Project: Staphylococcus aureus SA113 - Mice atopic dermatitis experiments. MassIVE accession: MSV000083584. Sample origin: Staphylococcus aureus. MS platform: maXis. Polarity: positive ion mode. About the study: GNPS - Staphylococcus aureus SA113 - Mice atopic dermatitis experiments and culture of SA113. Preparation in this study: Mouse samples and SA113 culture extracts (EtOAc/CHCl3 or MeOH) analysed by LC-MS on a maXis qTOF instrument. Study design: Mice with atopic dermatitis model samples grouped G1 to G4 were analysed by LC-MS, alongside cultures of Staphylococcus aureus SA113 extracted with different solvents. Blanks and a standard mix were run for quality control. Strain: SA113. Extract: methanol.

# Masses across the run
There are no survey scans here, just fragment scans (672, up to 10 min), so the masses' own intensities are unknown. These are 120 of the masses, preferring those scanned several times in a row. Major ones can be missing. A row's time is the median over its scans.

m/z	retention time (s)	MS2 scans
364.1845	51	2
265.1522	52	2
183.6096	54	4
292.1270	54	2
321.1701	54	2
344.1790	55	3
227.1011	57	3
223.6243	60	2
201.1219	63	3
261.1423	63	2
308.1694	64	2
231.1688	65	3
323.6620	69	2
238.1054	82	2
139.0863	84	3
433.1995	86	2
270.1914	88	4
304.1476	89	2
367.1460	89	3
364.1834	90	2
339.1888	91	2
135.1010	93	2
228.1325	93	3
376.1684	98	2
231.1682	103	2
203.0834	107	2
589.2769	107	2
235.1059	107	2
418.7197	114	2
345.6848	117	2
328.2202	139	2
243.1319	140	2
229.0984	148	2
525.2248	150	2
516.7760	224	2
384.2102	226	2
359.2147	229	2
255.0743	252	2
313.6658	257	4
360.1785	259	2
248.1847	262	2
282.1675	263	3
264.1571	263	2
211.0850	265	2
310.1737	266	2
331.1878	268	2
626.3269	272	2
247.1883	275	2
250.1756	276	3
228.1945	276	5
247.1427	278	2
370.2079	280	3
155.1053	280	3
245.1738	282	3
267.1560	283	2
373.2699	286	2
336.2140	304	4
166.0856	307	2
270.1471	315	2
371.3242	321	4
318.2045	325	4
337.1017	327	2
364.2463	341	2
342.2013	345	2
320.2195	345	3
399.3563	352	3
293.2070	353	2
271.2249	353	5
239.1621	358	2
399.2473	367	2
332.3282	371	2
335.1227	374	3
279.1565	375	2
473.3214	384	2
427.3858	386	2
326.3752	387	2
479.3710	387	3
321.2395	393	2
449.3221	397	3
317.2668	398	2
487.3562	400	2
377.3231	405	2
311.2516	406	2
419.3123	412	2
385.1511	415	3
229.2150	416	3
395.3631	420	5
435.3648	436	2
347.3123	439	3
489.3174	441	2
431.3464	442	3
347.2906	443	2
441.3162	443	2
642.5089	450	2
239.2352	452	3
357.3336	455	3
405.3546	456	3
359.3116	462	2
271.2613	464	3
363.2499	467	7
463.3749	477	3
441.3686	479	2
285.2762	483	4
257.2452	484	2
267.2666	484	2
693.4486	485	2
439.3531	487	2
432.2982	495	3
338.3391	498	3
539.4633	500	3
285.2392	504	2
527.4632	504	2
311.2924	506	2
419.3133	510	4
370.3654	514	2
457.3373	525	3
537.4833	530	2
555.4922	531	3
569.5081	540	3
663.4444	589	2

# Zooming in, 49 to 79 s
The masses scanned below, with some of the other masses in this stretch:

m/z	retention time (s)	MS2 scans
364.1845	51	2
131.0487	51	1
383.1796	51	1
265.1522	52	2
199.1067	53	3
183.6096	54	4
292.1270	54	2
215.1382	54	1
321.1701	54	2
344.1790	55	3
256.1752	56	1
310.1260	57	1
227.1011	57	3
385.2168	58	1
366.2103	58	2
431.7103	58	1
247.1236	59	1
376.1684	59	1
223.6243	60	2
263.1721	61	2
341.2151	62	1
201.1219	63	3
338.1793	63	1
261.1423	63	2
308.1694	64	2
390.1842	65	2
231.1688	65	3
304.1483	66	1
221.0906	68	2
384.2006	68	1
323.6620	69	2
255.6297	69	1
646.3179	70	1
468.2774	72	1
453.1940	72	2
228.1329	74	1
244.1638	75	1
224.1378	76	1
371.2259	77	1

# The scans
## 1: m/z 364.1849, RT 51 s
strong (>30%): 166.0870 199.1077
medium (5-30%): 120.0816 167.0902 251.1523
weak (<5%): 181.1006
C18H26N3O5+; most likely C18H25N3O5 as [M+H]+. No structure assigned.
Peaks:
- m/z 199.1077 C9H15N2O3+ loss of C9H11NO2
- m/z 166.0870 C9H12NO2+ loss of C9H14N2O3
- m/z 120.0816 C8H10N+

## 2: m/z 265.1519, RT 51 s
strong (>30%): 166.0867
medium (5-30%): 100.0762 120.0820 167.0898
Tentatively 2-(5-aminopentanoylamino)-3-phenylpropanoic acid, NCCCCC(=O)NC(Cc1ccccc1)C(=O)O or a related isomer (C14H20N2O3, [M+H]+). Likely class: Carboxylic acids and derivatives.
Structure candidates for C14H20N2O3 [M+H]+, most likely first:
- 2-(5-aminopentanoylamino)-3-phenylpropanoic acid, NCCCCC(=O)NC(Cc1ccccc1)C(=O)O 0.24
- 2-(4-aminopentanoylamino)-3-phenylpropanoic acid, CC(N)CCC(=O)NC(Cc1ccccc1)C(=O)O 0.11
- 2-[(4-amino-2-methylbutanoyl)amino]-3-phenylpropanoic acid, CC(CCN)C(=O)NC(Cc1ccccc1)C(=O)O 0.04
- other 0.61
Peaks:
- m/z 166.0867 C9H12NO2+ loss of C5H9NO
- m/z 120.0820 C8H10N+ loss of C6H11NO3
- m/z 100.0762 C5H10NO+ loss of C9H11NO2

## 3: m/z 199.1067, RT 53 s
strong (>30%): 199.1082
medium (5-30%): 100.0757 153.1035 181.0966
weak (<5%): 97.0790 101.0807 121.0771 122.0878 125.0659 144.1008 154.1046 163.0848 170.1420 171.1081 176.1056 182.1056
C9H15N2O3+; most likely C9H14N2O3 as [M+H]+. No structure assigned.
Structure candidates for C9H14N2O3 [M+H]+, most likely first:
- 2-Methyl-3-(2',3',4'-trihydroxybutyl)pyrazine, Cc1nccnc1CC(O)C(O)CO 0.10
- 4-(6-methylpyrazin-2-yl)butane-1,2,3-triol, Cc1cncc(CC(O)C(O)CO)n1 0.08
- other 0.82
Peaks:
- m/z 199.1082 C9H15N2O3+ precursor
- m/z 181.0966 C9H13N2O2+ loss of H2O
- m/z 153.1035 C8H13N2O+ loss of CH2O2
- m/z 144.1008 C7H14NO2+ loss of C2HNO
- m/z 121.0771 C7H9N2+ loss of C2H6O3
- m/z 100.0757 C5H10NO+ loss of C4H5NO2

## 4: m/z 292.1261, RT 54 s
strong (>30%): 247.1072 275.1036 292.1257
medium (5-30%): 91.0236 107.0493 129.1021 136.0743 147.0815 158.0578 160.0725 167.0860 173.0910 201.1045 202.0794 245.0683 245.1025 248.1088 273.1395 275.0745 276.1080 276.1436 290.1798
Ranked ion formulas (unconfirmed): C14H18N3O4+ 0.37. Losses from the precursor: NH3 to 275.1036, CH3NO to 247.1072.

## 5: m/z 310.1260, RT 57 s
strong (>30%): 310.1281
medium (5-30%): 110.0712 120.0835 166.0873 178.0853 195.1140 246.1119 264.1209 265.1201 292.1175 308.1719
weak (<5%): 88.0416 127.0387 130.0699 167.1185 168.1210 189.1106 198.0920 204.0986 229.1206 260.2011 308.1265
Tentative composition C15H20NO6+.

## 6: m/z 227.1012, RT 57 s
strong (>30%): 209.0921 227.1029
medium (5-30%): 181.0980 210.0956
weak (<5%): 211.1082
Composition C10H15N2O4+; not identified further. Likely class: Carboxylic acids and derivatives. Possibly formed in the source.
Peaks:
- m/z 227.1029 C10H15N2O4+ precursor
- m/z 209.0921 C10H13N2O3+ loss of H2O
- m/z 181.0980 C9H13N2O2+ loss of CH2O2

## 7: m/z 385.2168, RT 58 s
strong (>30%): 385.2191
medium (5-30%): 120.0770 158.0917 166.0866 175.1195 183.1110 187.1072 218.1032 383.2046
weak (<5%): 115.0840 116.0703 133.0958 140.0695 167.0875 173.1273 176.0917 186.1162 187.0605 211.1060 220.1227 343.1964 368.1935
Ranked ion formulas (unconfirmed): C17H25N10O+ 0.79; C16H29N6O5+ 0.16. If C17H25N10O+: fragment formulas: 368.1935 C17H22N9O+, 343.1964 C16H23N8O+, 218.1032 C10H12N5O+, 176.0917 C8H10N5+. Losses from the precursor: NH3 to 368.1935.

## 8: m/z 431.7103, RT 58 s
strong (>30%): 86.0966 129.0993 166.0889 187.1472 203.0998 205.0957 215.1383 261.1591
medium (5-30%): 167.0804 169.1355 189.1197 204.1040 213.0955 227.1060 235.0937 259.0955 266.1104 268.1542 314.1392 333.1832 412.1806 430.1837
Fragments with one fitting formula: 169.1355 C9H17N2O+, 86.0966 C5H12N+. Often a marker: 86.0966 (leucine or isoleucine immonium); isomers are possible.

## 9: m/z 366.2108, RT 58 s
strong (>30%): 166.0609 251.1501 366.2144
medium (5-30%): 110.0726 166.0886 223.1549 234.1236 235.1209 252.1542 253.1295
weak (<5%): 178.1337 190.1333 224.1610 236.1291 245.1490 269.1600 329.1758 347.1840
C17H28N5O4+; most likely C17H27N5O4 as [M+H]+. No structure assigned.
Peaks:
- m/z 366.2144 C17H28N5O4+ precursor
- m/z 253.1295 C11H17N4O3+ loss of C6H11NO
- m/z 251.1501 C12H19N4O2+ loss of C5H9NO2
- m/z 234.1236 C12H16N3O2+ loss of C5H12N2O2
- m/z 223.1549 C11H19N4O+ loss of C6H9NO3
- m/z 178.1337 C10H16N3+ loss of C7H12N2O4
- m/z 166.0609 C7H8N3O2+

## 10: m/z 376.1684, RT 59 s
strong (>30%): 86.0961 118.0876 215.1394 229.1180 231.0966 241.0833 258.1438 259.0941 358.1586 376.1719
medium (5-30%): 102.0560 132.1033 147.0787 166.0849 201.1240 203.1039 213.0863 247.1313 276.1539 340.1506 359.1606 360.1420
C15H26N3O8+; most likely C15H25N3O8 as [M+H]+. No structure assigned.
Structure candidates for C15H25N3O8 [M+H]+, most likely first:
- Glu-Glu-Val, CC(C)C(NC(=O)C(CCC(=O)O)NC(=O)C(N)CCC(=O)O)C(=O)O 0.21
- other 0.79
Peaks:
- m/z 376.1719 C15H26N3O8+ precursor
- m/z 360.1420 C14H22N3O8+ loss of CH4
- m/z 358.1586 C15H24N3O7+ loss of H2O
- m/z 340.1506 C15H22N3O6+ loss of 2 H2O
- m/z 276.1539 C11H22N3O5+ loss of C4H4O3
- m/z 259.0941 C10H15N2O6+ loss of C5H11NO2
- m/z 258.1438 C11H20N3O4+ loss of C4H6O4
- m/z 247.1313 C10H19N2O5+ loss of C5H7NO3
- m/z 241.0833 C10H13N2O5+ loss of C5H13NO3
- m/z 231.0966 C9H15N2O5+ loss of C6H11NO3
- m/z 229.1180 C10H17N2O4+ loss of C5H9NO4
- m/z 215.1394 C10H19N2O3+ loss of C5H7NO5
- m/z 213.0863 C9H13N2O4+ loss of C6H13NO4
- m/z 203.1039 C8H15N2O4+ loss of C7H11NO4
- m/z 201.1240 C9H17N2O3+ loss of C6H9NO5
- m/z 166.0849 C9H12NO2+
- m/z 132.1033 C6H14NO2+
- m/z 118.0876 C5H12NO2+
- m/z 102.0560 C4H8NO2+
- m/z 86.0961 C5H12N+

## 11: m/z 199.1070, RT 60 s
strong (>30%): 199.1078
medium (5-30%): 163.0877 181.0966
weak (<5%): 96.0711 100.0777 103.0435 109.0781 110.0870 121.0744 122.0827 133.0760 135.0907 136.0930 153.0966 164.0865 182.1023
C9H15N2O3+; most likely C9H14N2O3 as [M+H]+. No structure assigned. Likely class: Diazines.
Structure candidates for C9H14N2O3 [M+H]+, most likely first:
- 2-Methyl-3-(2',3',4'-trihydroxybutyl)pyrazine, Cc1nccnc1CC(O)C(O)CO 0.26
- 4-(6-methylpyrazin-2-yl)butane-1,2,3-triol, Cc1cncc(CC(O)C(O)CO)n1 0.22
- other 0.52
Peaks:
- m/z 199.1078 C9H15N2O3+ precursor
- m/z 181.0966 C9H13N2O2+ loss of H2O
- m/z 163.0877 C9H11N2O+ loss of 2 H2O
- m/z 135.0907 C8H11N2+ loss of CH2O2 + H2O
- m/z 133.0760 C8H9N2+
- m/z 122.0827 C4H12NO3+ loss of C5H3N

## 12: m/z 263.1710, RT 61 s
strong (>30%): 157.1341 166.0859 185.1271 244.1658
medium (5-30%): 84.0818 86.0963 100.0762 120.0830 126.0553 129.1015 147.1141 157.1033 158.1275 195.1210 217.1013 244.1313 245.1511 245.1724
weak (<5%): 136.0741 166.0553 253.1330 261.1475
Losses from the precursor: C6H6 to 185.1271. Fragments with one fitting formula: 86.0963 C5H12N+, 84.0818 C5H10N+. Often a marker: 86.0963 (leucine or isoleucine immonium); isomers are possible.

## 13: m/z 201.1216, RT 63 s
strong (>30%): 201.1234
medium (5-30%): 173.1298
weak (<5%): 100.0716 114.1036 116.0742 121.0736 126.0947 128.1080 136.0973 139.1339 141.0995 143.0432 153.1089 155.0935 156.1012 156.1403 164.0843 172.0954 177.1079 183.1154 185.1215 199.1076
Tentative composition C9H17N2O3+.
Structure candidates for C9H16N2O3 [M+H]+, most likely first:
- CC(C)CC1N=C(O)C(CO)N=C1O 0.14
- Cyclo-(Ile-Ser), CCC(C)C1NC(=O)C(CO)NC1=O 0.03
- other 0.83
Peaks:
- m/z 201.1234 C9H17N2O3+ precursor
- m/z 173.1298 C8H17N2O2+ loss of CO
- m/z 172.0954 C8H14NO3+ loss of CH3N
- m/z 156.1012 C8H14NO2+ loss of CH3NO
- m/z 136.0973 C5H14NO3+ loss of C4H3N
- m/z 128.1080 C7H14NO+ loss of C2H3NO2

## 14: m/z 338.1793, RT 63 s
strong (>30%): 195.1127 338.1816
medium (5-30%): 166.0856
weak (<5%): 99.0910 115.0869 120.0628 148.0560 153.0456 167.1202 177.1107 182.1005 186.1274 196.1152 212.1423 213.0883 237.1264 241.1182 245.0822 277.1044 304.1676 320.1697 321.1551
Ranked ion formulas (unconfirmed): C15H24N5O4+ 0.21. Losses from the precursor: NH3 to 321.1551, H2O to 320.1697. Fragments with one fitting formula: 115.0869 C5H11N2O+, 99.0910 C5H11N2+.

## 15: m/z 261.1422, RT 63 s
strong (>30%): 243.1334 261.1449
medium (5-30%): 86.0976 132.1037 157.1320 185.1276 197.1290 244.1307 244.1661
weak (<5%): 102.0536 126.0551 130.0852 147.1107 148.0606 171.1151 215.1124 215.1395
Tentative composition C11H21N2O5+.
Peaks:
- m/z 261.1449 C11H21N2O5+ precursor
- m/z 243.1334 C11H19N2O4+ loss of H2O
- m/z 215.1395 C10H19N2O3+ loss of CH2O2
- m/z 197.1290 C10H17N2O2+ loss of CH2O2 + H2O
- m/z 185.1276 C9H17N2O2+ loss of C2H4O3
- m/z 148.0606 C5H10NO4+ loss of C6H11NO
- m/z 132.1037 C6H14NO2+ loss of C5H7NO3
- m/z 102.0536 C4H8NO2+ loss of C7H13NO3
- m/z 86.0976 C5H12N+ loss of C6H9NO5

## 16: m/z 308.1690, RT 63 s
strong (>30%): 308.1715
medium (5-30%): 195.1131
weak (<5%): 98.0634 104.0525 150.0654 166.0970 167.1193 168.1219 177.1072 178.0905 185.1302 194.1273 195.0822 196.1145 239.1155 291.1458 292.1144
C14H22N5O3+; most likely C14H21N5O3 as [M+H]+. No structure assigned.
Peaks:
- m/z 308.1715 C14H22N5O3+ precursor
- m/z 291.1458 C14H19N4O3+ loss of NH3
- m/z 239.1155 C10H15N4O3+ loss of C4H7N
- m/z 195.1131 C10H15N2O2+ loss of C4H7N3O
- m/z 194.1273 C10H16N3O+ loss of C4H6N2O2
- m/z 185.1302 C9H17N2O2+ loss of C5H5N3O
- m/z 167.1193 C9H15N2O+ loss of C5H7N3O2
- m/z 166.0970 C8H12N3O+ loss of C6H10N2O2
- m/z 150.0654 C7H8N3O+ loss of C7H14N2O2

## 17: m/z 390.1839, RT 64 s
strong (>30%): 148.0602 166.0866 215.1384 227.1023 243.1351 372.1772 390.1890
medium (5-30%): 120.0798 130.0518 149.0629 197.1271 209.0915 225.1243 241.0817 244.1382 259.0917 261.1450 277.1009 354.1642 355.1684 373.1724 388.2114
Tentative composition C16H28N3O8+.
Peaks:
- m/z 390.1890 C16H28N3O8+ precursor
- m/z 372.1772 C16H26N3O7+ loss of H2O
- m/z 354.1642 C16H24N3O6+ loss of 2 H2O
- m/z 277.1009 C10H17N2O7+ loss of C6H11NO
- m/z 261.1450 C11H21N2O5+ loss of C5H7NO3
- m/z 259.0917 C10H15N2O6+ loss of C6H13NO2
- m/z 243.1351 C11H19N2O4+ loss of C5H9NO4
- m/z 241.0817 C10H13N2O5+ loss of C6H15NO3
- m/z 227.1023 C10H15N2O4+ loss of C6H13NO4
- m/z 225.1243 C11H17N2O3+ loss of C5H11NO5
- m/z 215.1384 C10H19N2O3+ loss of C6H9NO5
- m/z 209.0915 C10H13N2O3+ loss of C6H15NO5
- m/z 197.1271 C10H17N2O2+ loss of C6H11NO6
- m/z 166.0866 C9H12NO2+
- m/z 148.0602 C5H10NO4+
- m/z 120.0798 C8H10N+

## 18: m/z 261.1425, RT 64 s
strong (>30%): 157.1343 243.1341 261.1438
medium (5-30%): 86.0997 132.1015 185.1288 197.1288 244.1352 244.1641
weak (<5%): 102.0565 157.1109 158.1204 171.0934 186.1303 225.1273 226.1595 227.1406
Tentative composition C11H21N2O5+.
Peaks:
- m/z 261.1438 C11H21N2O5+ precursor
- m/z 243.1341 C11H19N2O4+ loss of H2O
- m/z 197.1288 C10H17N2O2+ loss of CH2O2 + H2O
- m/z 185.1288 C9H17N2O2+ loss of C2H4O3
- m/z 157.1343 C8H17N2O+ loss of C3H4O4
- m/z 132.1015 C6H14NO2+ loss of C5H7NO3

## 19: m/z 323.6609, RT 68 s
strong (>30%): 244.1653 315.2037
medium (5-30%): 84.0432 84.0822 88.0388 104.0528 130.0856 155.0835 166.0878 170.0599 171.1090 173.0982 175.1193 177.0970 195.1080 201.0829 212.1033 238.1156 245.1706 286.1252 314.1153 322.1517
Fragments with one fitting formula: 88.0388 C3H6NO2+, 84.0822 C5H10N+.

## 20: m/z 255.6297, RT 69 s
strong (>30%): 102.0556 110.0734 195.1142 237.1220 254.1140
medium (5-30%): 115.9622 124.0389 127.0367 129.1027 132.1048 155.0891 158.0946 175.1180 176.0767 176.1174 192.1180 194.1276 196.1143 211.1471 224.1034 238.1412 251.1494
Not annotated.

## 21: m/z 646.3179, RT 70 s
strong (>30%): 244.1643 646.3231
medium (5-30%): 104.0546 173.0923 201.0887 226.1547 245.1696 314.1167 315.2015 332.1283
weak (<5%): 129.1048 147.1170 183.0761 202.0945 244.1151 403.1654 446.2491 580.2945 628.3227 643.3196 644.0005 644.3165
Tentatively CSCCC(NC(=O)C(C)NC(=O)C(N)CCC(=O)O)C(=O)NC(C)C(=O)N1CCCC1C(=O)NC(CCCCN)C(=O)O or a related isomer (C27H47N7O9S, [M+H]+). Likely class: Polypeptides.
Peaks:
- m/z 226.1547 C11H20N3O2+
- m/z 183.0761 C8H11N2O3+
- m/z 173.0923 C7H13N2O3+
- m/z 147.1170 C11H15+
- m/z 104.0546 C4H10NS+

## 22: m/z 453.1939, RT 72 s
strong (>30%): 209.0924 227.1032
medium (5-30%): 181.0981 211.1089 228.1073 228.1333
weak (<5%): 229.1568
Tentative composition C20H29N4O8+. This scan alone may not settle the call.
Peaks:
- m/z 228.1333 C10H18N3O3+
- m/z 227.1032 C10H15N2O4+
- m/z 211.1089 C10H15N2O3+
- m/z 209.0924 C10H13N2O3+
- m/z 181.0981 C9H13N2O2+

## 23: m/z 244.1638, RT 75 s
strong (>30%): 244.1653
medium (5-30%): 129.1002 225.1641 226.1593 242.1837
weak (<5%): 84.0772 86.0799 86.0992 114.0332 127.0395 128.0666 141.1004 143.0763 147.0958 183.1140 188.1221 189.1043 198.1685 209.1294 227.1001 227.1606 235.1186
Losses from the precursor: H2O + NH3 to 209.1294.

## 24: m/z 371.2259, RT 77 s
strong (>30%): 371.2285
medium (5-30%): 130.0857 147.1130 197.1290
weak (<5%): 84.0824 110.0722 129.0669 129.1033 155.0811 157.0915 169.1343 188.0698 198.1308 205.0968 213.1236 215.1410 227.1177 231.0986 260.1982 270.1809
C17H31N4O5+; most likely C17H30N4O5 as [M+H]+. No structure assigned.
Structure candidates for C17H30N4O5 [M+H]+, most likely first:
- Pyroglutamylisoleucyllysine, CCC(C)C(NC(=O)C1CCC(=O)N1)C(=O)NC(CCCCN)C(=O)O 0.11
- PyroGlu-Leu-Lys, CC(C)CC(NC(=O)C1CCC(=O)N1)C(=O)NC(CCCCN)C(=O)O 0.11
- other 0.78
Peaks:
- m/z 371.2285 C17H31N4O5+ precursor
- m/z 270.1809 C13H24N3O3+ loss of C4H7NO2
- m/z 260.1982 C12H26N3O3+ loss of C5H5NO2
- m/z 231.0986 C9H15N2O5+ loss of C8H16N2
- m/z 227.1177 C14H15N2O+
- m/z 215.1410 C10H19N2O3+ loss of C7H12N2O2
- m/z 213.1236 C10H17N2O3+ loss of C7H14N2O2
- m/z 197.1290 C10H17N2O2+ loss of C7H14N2O3
- m/z 169.1343 C9H17N2O+
- m/z 155.0811 C7H11N2O2+
- m/z 147.1130 C6H15N2O2+
- m/z 130.0857 C6H12NO2+
- m/z 129.1033 C6H13N2O+
- m/z 129.0669 C5H9N2O2+
- m/z 110.0722 C5H8N3+
- m/z 84.0824 C5H10N+

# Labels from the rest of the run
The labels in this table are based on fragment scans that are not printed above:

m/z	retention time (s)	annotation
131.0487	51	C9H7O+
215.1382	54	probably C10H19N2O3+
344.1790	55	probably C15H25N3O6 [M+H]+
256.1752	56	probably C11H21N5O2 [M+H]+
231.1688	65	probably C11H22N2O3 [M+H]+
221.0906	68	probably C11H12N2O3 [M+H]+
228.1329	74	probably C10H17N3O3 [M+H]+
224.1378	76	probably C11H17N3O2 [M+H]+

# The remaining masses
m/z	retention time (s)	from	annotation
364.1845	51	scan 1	probably C18H25N3O5 [M+H]+
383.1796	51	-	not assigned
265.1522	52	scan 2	tentatively 2-(5-aminopentanoylamino)-3-phenylpropanoic acid or an isomer, C14H20N2O3 [M+H]+
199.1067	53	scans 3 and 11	probably C9H14N2O3 [M+H]+
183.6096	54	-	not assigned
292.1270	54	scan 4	not assigned
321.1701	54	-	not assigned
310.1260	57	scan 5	tentatively C15H20NO6+
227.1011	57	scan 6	C10H15N2O4+
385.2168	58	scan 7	not assigned
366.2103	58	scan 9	probably C17H27N5O4 [M+H]+
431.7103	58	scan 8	not assigned
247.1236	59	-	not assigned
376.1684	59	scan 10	probably C15H25N3O8 [M+H]+
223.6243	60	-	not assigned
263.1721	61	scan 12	not assigned
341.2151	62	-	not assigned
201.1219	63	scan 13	tentatively C9H17N2O3+
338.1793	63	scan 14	not assigned
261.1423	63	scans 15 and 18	tentatively C11H21N2O5+
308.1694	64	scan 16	probably C14H21N5O3 [M+H]+
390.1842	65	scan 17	tentatively C16H28N3O8+
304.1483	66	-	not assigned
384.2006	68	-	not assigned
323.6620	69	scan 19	not assigned
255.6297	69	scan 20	not assigned
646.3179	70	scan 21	tentatively CSCCC(NC(=O)C(C)NC(=O)C(N)CCC(=O)O)C(=O)NC(C)C(=O)N1CCCC1C(=O)NC(CCCCN)C(=O)O or an isomer, C27H47N7O9S [M+H]+
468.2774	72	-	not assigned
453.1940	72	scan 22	tentatively C20H29N4O8+
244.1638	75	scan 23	not assigned
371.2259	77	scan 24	probably C17H30N4O5 [M+H]+